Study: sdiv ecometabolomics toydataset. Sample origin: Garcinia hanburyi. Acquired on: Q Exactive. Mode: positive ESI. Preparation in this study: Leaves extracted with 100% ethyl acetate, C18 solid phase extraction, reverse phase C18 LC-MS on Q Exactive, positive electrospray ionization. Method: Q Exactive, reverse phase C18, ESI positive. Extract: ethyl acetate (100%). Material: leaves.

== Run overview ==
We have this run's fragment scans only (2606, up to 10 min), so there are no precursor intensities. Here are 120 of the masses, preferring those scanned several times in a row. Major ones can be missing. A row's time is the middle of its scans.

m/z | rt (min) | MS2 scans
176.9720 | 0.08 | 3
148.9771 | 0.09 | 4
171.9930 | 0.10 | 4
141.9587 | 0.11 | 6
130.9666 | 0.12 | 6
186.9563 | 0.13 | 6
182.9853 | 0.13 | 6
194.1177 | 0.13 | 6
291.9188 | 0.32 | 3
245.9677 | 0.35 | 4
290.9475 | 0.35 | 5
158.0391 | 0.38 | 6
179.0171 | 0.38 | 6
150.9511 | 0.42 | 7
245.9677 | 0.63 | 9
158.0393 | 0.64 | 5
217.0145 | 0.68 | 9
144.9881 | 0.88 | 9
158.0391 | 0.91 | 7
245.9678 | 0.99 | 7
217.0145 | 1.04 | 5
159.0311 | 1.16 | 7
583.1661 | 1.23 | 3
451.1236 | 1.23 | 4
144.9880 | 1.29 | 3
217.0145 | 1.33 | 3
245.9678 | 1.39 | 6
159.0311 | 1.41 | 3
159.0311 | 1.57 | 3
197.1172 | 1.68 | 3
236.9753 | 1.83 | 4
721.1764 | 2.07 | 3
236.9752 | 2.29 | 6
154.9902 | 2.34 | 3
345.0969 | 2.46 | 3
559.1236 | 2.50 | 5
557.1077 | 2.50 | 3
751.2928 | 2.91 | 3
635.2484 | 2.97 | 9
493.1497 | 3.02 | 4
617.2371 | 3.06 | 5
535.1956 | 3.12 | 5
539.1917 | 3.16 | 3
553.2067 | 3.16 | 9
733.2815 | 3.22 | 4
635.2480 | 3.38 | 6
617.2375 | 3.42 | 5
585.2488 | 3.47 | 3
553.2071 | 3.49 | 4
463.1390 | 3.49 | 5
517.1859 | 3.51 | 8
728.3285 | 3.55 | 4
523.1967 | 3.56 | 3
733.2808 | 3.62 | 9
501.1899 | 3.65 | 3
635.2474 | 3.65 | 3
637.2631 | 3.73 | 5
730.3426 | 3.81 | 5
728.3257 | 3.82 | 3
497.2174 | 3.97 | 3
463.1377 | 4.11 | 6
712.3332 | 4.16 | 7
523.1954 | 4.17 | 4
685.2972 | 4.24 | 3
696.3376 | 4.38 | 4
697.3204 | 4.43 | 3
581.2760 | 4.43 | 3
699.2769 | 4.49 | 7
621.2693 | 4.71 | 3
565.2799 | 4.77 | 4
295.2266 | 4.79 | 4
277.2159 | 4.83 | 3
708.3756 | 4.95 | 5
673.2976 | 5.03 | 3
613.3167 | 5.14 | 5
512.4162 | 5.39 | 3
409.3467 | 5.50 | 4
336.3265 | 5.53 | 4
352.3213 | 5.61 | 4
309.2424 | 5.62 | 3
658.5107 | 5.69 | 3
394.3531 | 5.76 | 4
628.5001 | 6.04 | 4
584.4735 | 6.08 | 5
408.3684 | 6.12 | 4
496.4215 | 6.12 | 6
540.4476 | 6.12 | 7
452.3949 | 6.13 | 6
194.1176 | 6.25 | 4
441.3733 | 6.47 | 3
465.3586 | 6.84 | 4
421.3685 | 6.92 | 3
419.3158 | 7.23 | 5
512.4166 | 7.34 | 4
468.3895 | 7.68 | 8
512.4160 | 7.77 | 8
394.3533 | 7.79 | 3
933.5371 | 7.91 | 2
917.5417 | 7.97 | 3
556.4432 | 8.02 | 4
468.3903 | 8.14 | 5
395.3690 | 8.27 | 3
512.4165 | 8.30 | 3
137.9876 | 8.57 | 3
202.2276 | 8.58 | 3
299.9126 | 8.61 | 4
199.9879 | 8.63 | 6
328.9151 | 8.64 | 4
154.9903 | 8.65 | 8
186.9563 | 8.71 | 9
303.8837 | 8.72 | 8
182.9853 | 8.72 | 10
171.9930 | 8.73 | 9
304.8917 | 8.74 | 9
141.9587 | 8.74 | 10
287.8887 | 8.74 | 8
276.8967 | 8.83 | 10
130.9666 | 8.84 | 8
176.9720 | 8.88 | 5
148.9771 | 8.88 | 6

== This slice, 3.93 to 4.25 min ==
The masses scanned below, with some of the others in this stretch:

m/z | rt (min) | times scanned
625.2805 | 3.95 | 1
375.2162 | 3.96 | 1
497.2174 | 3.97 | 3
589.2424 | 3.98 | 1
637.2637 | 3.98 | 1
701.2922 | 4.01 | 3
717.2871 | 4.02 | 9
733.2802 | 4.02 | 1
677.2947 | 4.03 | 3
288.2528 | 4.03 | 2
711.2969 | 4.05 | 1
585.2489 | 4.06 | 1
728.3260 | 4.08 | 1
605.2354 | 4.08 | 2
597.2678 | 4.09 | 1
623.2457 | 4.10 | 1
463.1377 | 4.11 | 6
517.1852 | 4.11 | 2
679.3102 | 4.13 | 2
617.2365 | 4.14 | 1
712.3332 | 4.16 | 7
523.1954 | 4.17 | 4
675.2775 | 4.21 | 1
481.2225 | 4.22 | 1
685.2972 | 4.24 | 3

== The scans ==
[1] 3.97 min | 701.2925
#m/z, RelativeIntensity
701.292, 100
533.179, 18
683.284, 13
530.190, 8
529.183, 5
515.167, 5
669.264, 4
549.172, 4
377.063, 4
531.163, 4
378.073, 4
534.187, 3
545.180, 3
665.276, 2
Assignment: Likely formula C38H46O11 ([M+Na]+, ion C38H46NaO11+). Another ion of the same compound would help confirm this. Estimated probability 0.80.
Annotated peaks: 515.167 = C28H28NaO8+; 529.183 = C29H30NaO8+; 530.190 = C29H31NaO8+•; 531.163 = C28H28NaO9+; 549.172 = C28H30NaO10+; 683.284 = C38H44NaO10+ (loss of H2O); 701.292 = C38H46NaO11+ (precursor)

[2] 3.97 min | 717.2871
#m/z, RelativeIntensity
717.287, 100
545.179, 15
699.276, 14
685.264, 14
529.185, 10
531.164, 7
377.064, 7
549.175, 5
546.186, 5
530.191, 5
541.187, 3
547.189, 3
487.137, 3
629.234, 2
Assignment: Tentative formulas, best first: C35H45N2O14+ 0.33. Precursor loses H2O to 699.276, CH4O to 685.264.

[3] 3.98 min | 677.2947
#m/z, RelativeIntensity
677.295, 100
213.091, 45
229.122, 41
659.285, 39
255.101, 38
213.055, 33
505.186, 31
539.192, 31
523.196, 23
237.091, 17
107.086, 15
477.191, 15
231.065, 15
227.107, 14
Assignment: Tentative composition C38H45O11+. Estimated probability 0.78.
Annotated peaks: 107.086 = C8H11+; 213.055 = C13H9O3+; 213.091 = C14H13O2+; 227.107 = C15H15O2+; 229.122 = C15H17O2+; 231.065 = C13H11O4+; 237.091 = C16H13O2+; 255.101 = C16H15O3+; 477.191 = C28H29O7+; 505.186 = C29H29O8+; 523.196 = C29H31O9+; 539.192 = C29H31O10+; 659.285 = C38H43O10+ (loss of H2O); 677.295 = C38H45O11+ (precursor)

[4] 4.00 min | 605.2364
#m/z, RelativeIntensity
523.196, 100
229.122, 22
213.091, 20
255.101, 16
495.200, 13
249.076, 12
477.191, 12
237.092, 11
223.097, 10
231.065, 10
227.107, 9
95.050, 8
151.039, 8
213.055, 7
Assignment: Tentative formulas, best first: C27H42O13P+ 0.19; C34H37O10+ 0.09. Fragments with one fitting formula: 95.050 C6H7O+.

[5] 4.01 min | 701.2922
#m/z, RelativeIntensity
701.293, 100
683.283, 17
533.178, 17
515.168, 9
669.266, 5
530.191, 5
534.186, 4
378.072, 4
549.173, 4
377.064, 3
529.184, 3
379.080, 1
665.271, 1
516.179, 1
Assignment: Likely formula C38H46O11 ([M+Na]+, ion C38H46NaO11+). Another ion of the same compound would help confirm this. Estimated probability 0.78.
Annotated peaks: 377.064 = C19H14NaO7+; 378.072 = C19H15NaO7+•; 515.168 = C28H28NaO8+; 530.191 = C29H31NaO8+•; 533.178 = C28H30NaO9+; 534.186 = C28H31NaO9+•; 549.173 = C28H30NaO10+; 669.266 = C37H42NaO10+ (loss of CH4O); 683.283 = C38H44NaO10+ (loss of H2O); 701.293 = C38H46NaO11+ (precursor)

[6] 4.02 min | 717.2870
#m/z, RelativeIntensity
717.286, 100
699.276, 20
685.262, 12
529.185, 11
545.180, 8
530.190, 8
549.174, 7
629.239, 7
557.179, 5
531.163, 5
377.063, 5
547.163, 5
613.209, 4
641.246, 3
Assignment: Tentative formulas, best first: C38H46NaO12+ 0.69. The first would be C38H46O12 as [M+Na]+. Under C38H46NaO12+: assigned ions: 699.276 C38H44NaO11+, 685.262 C37H42NaO11+, 557.179 C30H30NaO9+, 547.163 C30H27O10+, 531.163 C28H28NaO9+, 377.063 C19H14NaO7+. Precursor loses H2O to 699.276, CH4O to 685.262.

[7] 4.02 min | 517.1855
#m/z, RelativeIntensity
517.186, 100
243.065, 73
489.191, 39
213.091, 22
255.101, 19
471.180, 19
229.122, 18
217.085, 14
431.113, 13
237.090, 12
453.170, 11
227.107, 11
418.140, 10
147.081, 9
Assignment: Likely formula C30H28O8 ([M+H]+, ion C30H29O8+). Estimated probability 0.78.
Ranked candidates for C30H28O8 [M+H]+: C=C(C)C1Cc2c(oc3c(CC=C(C)C)c4c(c(O)c3c2=O)C=CC(C)(C)O4)C23OC12C(=O)C(O)=CC3=O 11%; something else 89%
Annotated peaks: 147.081 = C10H11O+; 213.091 = C14H13O2+; 217.085 = C13H13O3+; 227.107 = C15H15O2+; 229.122 = C15H17O2+; 237.090 = C16H13O2+; 243.065 = C14H11O4+; 255.101 = C16H15O3+; 418.140 = C25H22O6+•; 431.113 = C25H19O7+ (loss of C5H10O); 453.170 = C29H25O5+ (loss of CH2O2 + H2O); 471.180 = C29H27O6+ (loss of CH2O2); 489.191 = C29H29O7+ (loss of CO); 517.186 = C30H29O8+ (precursor)

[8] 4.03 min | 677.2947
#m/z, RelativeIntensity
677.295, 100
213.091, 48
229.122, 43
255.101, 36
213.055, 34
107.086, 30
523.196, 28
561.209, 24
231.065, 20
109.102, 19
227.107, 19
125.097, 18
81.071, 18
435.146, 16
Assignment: Likely formula C38H44O11 ([M+H]+, ion C38H45O11+). Estimated probability 0.75.
Annotated peaks: 81.071 = C6H9+; 107.086 = C8H11+; 109.102 = C8H13+; 125.097 = C8H13O+; 213.055 = C13H9O3+; 213.091 = C14H13O2+; 227.107 = C15H15O2+; 229.122 = C15H17O2+; 231.065 = C13H11O4+; 255.101 = C16H15O3+; 435.146 = C25H23O7+; 523.196 = C29H31O9+; 677.295 = C38H45O11+ (precursor)

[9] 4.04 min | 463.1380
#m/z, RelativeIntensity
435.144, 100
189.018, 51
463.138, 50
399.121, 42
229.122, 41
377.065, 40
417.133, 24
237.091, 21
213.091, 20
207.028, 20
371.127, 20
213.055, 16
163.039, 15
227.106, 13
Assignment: Tentative composition C26H23O8+. Estimated probability 0.56.
Annotated peaks: 163.039 = C9H7O3+; 213.055 = C13H9O3+; 213.091 = C14H13O2+; 227.106 = C15H15O2+; 229.122 = C15H17O2+; 237.091 = C16H13O2+; 371.127 = C24H19O4+ (loss of C2H4O4); 377.065 = C21H13O7+ (loss of C5H10O); 417.133 = C25H21O6+ (loss of CH2O2); 435.144 = C25H23O7+ (loss of CO); 463.138 = C26H23O8+ (precursor)

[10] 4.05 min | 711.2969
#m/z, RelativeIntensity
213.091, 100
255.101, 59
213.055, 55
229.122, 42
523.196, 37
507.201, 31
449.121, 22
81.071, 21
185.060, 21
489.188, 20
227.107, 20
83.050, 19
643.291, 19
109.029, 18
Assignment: Tentative formulas, best first: C36H48NaO13+ 0.16. Fragments with one fitting formula: 83.050 C5H7O+, 81.071 C6H9+.

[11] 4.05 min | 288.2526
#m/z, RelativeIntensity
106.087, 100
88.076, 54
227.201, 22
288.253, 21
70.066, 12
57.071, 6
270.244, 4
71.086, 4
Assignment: Level 2: Lauryl diethanolamide | C16H33NO3 | [M+H]+ | CCCCCCCCCCCC(=O)N(CCO)CCO The spectrum does not place double bonds or branches.
Annotated peaks: 57.071 = C4H9+; 70.066 = C4H8N+; 71.086 = C5H11+; 88.076 = C4H10NO+; 106.087 = C4H12NO2+; 227.201 = C14H27O2+ (loss of C2H7NO); 270.244 = C16H32NO2+ (loss of H2O); 288.253 = C16H34NO3+ (precursor)

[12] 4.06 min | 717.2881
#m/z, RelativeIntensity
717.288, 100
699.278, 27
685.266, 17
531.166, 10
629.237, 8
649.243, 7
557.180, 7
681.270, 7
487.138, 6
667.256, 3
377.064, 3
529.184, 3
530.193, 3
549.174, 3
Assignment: Tentative formulas, best first: C38H46NaO12+ 0.74. The first would be C38H46O12 as [M+Na]+. Under C38H46NaO12+: assigned ions: 699.278 C38H44NaO11+, 685.266 C37H42NaO11+, 557.180 C30H30NaO9+, 377.064 C19H14NaO7+. Precursor loses H2O to 699.278, CH4O to 685.266, 2 H2O to 681.270.

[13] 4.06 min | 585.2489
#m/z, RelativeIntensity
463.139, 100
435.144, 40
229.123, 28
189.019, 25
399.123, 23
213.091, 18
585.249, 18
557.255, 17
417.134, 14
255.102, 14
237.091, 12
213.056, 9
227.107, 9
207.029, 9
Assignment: Tentative composition C35H37O8+. Estimated probability 0.69.
Annotated peaks: 207.029 = C10H7O5+; 213.056 = C13H9O3+; 213.091 = C14H13O2+; 227.107 = C15H15O2+; 229.123 = C15H17O2+; 237.091 = C16H13O2+; 255.102 = C16H15O3+; 399.123 = C25H19O5+; 417.134 = C25H21O6+; 435.144 = C25H23O7+; 463.139 = C26H23O8+; 557.255 = C34H37O7+ (loss of CO); 585.249 = C35H37O8+ (precursor)

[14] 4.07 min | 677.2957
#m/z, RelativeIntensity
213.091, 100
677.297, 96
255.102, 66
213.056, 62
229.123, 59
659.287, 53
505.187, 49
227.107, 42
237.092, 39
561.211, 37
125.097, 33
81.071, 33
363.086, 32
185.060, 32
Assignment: Likely formula C38H44O11 ([M+H]+, ion C38H45O11+). Estimated probability 0.74.
Annotated peaks: 81.071 = C6H9+; 125.097 = C8H13O+; 185.060 = C12H9O2+; 213.056 = C13H9O3+; 213.091 = C14H13O2+; 227.107 = C15H15O2+; 229.123 = C15H17O2+; 237.092 = C16H13O2+; 255.102 = C16H15O3+; 363.086 = C21H15O6+; 505.187 = C29H29O8+; 561.211 = C32H33O9+; 659.287 = C38H43O10+ (loss of H2O); 677.297 = C38H45O11+ (precursor)

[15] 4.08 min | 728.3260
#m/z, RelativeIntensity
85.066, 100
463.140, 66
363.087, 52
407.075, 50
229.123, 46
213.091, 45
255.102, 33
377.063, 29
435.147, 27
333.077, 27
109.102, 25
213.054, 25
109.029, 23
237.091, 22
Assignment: Fragments with one fitting formula: 109.102 C8H13+, 109.029 C6H5O2+, 85.066 C5H9O+.

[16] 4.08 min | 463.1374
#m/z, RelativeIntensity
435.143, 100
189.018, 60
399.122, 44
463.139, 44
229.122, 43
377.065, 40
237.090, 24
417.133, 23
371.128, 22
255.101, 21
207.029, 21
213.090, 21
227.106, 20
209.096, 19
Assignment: Tentative composition C26H23O8+. Estimated probability 0.56.
Annotated peaks: 207.029 = C10H7O5+; 209.096 = C15H13O+; 213.090 = C14H13O2+; 229.122 = C15H17O2+; 255.101 = C16H15O3+; 371.128 = C24H19O4+ (loss of C2H4O4); 377.065 = C21H13O7+ (loss of C5H10O); 399.122 = C25H19O5+ (loss of CH2O2 + H2O); 417.133 = C25H21O6+ (loss of CH2O2); 435.143 = C25H23O7+ (loss of CO); 463.139 = C26H23O8+ (precursor)

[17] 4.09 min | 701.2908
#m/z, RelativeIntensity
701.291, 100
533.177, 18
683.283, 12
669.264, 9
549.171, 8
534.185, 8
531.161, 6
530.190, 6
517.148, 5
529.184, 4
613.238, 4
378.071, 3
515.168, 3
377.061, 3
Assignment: Likely formula C38H46O11 ([M+Na]+, ion C38H46NaO11+). Another ion of the same compound would help confirm this. Estimated probability 0.76.
Annotated peaks: 378.071 = C19H15NaO7+•; 530.190 = C29H31NaO8+•; 533.177 = C28H30NaO9+; 534.185 = C28H31NaO9+•; 683.283 = C38H44NaO10+ (loss of H2O); 701.291 = C38H46NaO11+ (precursor)

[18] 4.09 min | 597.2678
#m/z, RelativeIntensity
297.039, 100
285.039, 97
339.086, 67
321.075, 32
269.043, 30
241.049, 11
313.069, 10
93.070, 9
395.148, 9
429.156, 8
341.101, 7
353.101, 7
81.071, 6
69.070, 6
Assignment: Tentative formulas, best first: C31H42NaO10+ 0.21. Fragments with one fitting formula: 93.070 C7H9+, 81.071 C6H9+, 69.070 C5H9+.

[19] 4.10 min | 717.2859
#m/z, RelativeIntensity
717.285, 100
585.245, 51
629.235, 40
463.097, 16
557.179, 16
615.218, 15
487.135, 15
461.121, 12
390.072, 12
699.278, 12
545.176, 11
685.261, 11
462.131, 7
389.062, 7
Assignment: Tentative formulas, best first: C35H45N2O14+ 0.29. Precursor loses H2O to 699.278, CH4O to 685.261, C5H8O4 to 585.245.

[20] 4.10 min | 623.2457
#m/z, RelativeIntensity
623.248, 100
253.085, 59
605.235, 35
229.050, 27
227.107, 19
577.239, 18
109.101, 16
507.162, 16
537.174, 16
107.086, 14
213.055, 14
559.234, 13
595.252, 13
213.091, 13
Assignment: Tentative formulas, best first: C29H39N2O13+ 0.45; C27H44O14P+ 0.30; C32H40NaO11+ 0.20. Precursor loses H2O to 605.235, CO to 595.252, CH2O2 to 577.239. Fragments with one fitting formula: 109.101 C8H13+, 107.086 C8H11+.

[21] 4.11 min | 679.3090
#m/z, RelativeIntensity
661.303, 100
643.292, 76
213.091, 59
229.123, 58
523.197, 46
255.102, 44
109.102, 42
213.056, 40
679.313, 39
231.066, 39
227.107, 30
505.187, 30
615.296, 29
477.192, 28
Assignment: Likely formula C38H46O11 ([M+H]+, ion C38H47O11+). Estimated probability 0.85. Likely class: Benzopyrans.
Ranked candidates for C38H46O11 [M+H]+: CC(=CCC12OC(C)(C)C3CC(C=C4C(=O)c5c(O)c6c(c(CC(O)C(C)(C)O)c5OC431)OC(C)(CC=CC(C)(C)O)C=C6)C2=O)OC=O 19%; something else 81%
Annotated peaks: 109.102 = C8H13+; 213.056 = C13H9O3+; 213.091 = C14H13O2+; 227.107 = C15H15O2+; 229.123 = C15H17O2+; 231.066 = C13H11O4+; 255.102 = C16H15O3+; 477.192 = C28H29O7+; 505.187 = C29H29O8+; 523.197 = C29H31O9+; 615.296 = C37H43O8+ (loss of CH2O2 + H2O); 643.292 = C38H43O9+ (loss of 2 H2O); 661.303 = C38H45O10+ (loss of H2O); 679.313 = C38H47O11+ (precursor)

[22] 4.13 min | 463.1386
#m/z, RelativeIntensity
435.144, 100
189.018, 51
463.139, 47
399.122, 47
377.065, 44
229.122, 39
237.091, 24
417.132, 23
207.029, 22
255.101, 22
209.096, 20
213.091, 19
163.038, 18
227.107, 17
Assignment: Tentative composition C26H23O8+. Estimated probability 0.56.
Annotated peaks: 207.029 = C10H7O5+; 209.096 = C15H13O+; 213.091 = C14H13O2+; 227.107 = C15H15O2+; 229.122 = C15H17O2+; 237.091 = C16H13O2+; 255.101 = C16H15O3+; 377.065 = C21H13O7+ (loss of C5H10O); 399.122 = C25H19O5+ (loss of CH2O2 + H2O); 417.132 = C25H21O6+ (loss of CH2O2); 435.144 = C25H23O7+ (loss of CO); 463.139 = C26H23O8+ (precursor)

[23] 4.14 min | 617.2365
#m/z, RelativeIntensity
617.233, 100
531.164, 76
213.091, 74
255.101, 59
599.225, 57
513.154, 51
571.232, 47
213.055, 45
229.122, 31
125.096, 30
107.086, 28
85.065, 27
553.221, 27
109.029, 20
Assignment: Tentative formulas, best first: C28H42O13P+ 0.50; C33H38NaO10+ 0.26; C30H37N2O12+ 0.16. The first would be C28H41O13P as [M+H]+. Under C28H42O13P+: peaks explained: 599.225 C28H40O12P+, 571.232 C27H40O11P+, 553.221 C27H38O10P+, 531.164 C23H32O12P+, 513.154 C23H30O11P+, 229.122 C15H17O2+, 213.091 C14H13O2+, 213.055 C13H9O3+, 125.096 C8H13O+, 109.029 C6H5O2+, 107.086 C8H11+, 85.065 C5H9O+. Precursor loses H2O to 599.225, CH2O2 to 571.232, CH2O2 + H2O to 553.221.

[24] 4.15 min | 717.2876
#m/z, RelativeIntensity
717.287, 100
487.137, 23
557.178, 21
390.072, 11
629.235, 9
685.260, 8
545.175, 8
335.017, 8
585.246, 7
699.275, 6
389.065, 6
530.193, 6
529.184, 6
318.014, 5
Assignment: Tentative formulas, best first: C35H45N2O14+ 0.28. Precursor loses CH4O to 685.260, C5H8O4 to 585.246.

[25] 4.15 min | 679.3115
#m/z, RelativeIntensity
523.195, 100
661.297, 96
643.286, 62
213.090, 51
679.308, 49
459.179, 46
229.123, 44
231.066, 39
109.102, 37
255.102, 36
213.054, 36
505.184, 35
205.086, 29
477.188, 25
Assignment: Likely formula C38H46O11 ([M+H]+, ion C38H47O11+). Estimated probability 0.84.
Ranked candidates for C38H46O11 [M+H]+: CC(=CCC12OC(C)(C)C3CC(C=C4C(=O)c5c(O)c6c(c(CC(O)C(C)(C)O)c5OC431)OC(C)(CC=CC(C)(C)O)C=C6)C2=O)OC=O 19%; something else 81%
Annotated peaks: 109.102 = C8H13+; 205.086 = C12H13O3+; 229.123 = C15H17O2+; 231.066 = C13H11O4+; 255.102 = C16H15O3+; 459.179 = C28H27O6+; 505.184 = C29H29O8+; 523.195 = C29H31O9+; 679.308 = C38H47O11+ (precursor)

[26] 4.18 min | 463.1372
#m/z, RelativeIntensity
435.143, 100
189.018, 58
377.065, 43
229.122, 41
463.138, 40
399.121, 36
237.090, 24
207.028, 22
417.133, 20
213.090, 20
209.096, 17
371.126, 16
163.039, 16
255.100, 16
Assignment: Tentative composition C26H23O8+. Estimated probability 0.56.
Annotated peaks: 163.039 = C9H7O3+; 209.096 = C15H13O+; 229.122 = C15H17O2+; 377.065 = C21H13O7+ (loss of C5H10O); 417.133 = C25H21O6+ (loss of CH2O2); 435.143 = C25H23O7+ (loss of CO); 463.138 = C26H23O8+ (precursor)

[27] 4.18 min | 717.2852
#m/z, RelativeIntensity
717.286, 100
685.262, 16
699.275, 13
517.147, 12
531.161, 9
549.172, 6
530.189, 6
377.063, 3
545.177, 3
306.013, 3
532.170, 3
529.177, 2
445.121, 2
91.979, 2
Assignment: Tentative formulas, best first: C35H45N2O14+ 0.43. Precursor loses H2O to 699.275, CH4O to 685.262.

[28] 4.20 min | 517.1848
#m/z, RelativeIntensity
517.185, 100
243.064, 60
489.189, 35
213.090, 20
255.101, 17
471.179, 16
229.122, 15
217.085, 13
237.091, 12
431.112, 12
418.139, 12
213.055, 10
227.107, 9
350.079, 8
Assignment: Likely formula C30H28O8 ([M+H]+, ion C30H29O8+). Estimated probability 0.78.
Ranked candidates for C30H28O8 [M+H]+: C=C(C)C1Cc2c(oc3c(CC=C(C)C)c4c(c(O)c3c2=O)C=CC(C)(C)O4)C23OC12C(=O)C(O)=CC3=O 11%; something else 89%
Annotated peaks: 213.055 = C13H9O3+; 217.085 = C13H13O3+; 227.107 = C15H15O2+; 229.122 = C15H17O2+; 237.091 = C16H13O2+; 243.064 = C14H11O4+; 255.101 = C16H15O3+; 350.079 = C20H14O6+•; 431.112 = C25H19O7+ (loss of C5H10O); 471.179 = C29H27O6+ (loss of CH2O2); 517.185 = C30H29O8+ (precursor)

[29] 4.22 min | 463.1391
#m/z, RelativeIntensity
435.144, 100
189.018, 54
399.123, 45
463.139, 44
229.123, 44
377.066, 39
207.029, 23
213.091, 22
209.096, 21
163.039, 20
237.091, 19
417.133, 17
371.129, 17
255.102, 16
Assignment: Tentative composition C26H23O8+. Estimated probability 0.56.
Annotated peaks: 163.039 = C9H7O3+; 207.029 = C10H7O5+; 209.096 = C15H13O+; 213.091 = C14H13O2+; 229.123 = C15H17O2+; 237.091 = C16H13O2+; 255.102 = C16H15O3+; 371.129 = C24H19O4+ (loss of C2H4O4); 377.066 = C21H13O7+ (loss of C5H10O); 399.123 = C25H19O5+ (loss of CH2O2 + H2O); 417.133 = C25H21O6+ (loss of CH2O2); 435.144 = C25H23O7+ (loss of CO); 463.139 = C26H23O8+ (precursor)

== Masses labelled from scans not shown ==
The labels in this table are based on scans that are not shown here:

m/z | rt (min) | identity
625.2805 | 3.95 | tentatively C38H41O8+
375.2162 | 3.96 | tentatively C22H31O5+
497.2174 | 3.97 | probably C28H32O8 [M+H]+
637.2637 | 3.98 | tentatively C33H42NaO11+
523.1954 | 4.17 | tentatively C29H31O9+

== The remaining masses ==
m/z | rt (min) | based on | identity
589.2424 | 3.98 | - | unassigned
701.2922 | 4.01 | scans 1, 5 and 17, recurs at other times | probably C38H46O11 [M+Na]+ (perhaps background, or a peak's tail)
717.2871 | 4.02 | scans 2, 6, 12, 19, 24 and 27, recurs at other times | unassigned (perhaps background, or a peak's tail)
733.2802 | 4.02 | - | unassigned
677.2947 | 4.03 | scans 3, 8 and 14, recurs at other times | probably C38H44O11 [M+H]+ (perhaps background, or a peak's tail)
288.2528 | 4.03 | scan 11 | putatively Lauryl diethanolamide or an isomer, C16H33NO3 [M+H]+, usually a lab contaminant
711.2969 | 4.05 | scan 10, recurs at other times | unassigned (perhaps background, or a peak's tail)
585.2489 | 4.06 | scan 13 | tentatively C35H37O8+
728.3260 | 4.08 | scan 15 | unassigned
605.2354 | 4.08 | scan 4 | unassigned
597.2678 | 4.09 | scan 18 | unassigned
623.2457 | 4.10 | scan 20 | unassigned
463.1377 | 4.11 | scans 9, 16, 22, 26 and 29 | tentatively C26H23O8+
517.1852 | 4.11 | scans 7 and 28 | probably C30H28O8 [M+H]+
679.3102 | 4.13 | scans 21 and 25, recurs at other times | probably C38H46O11 [M+H]+ (perhaps background, or a peak's tail)
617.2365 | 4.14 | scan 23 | unassigned
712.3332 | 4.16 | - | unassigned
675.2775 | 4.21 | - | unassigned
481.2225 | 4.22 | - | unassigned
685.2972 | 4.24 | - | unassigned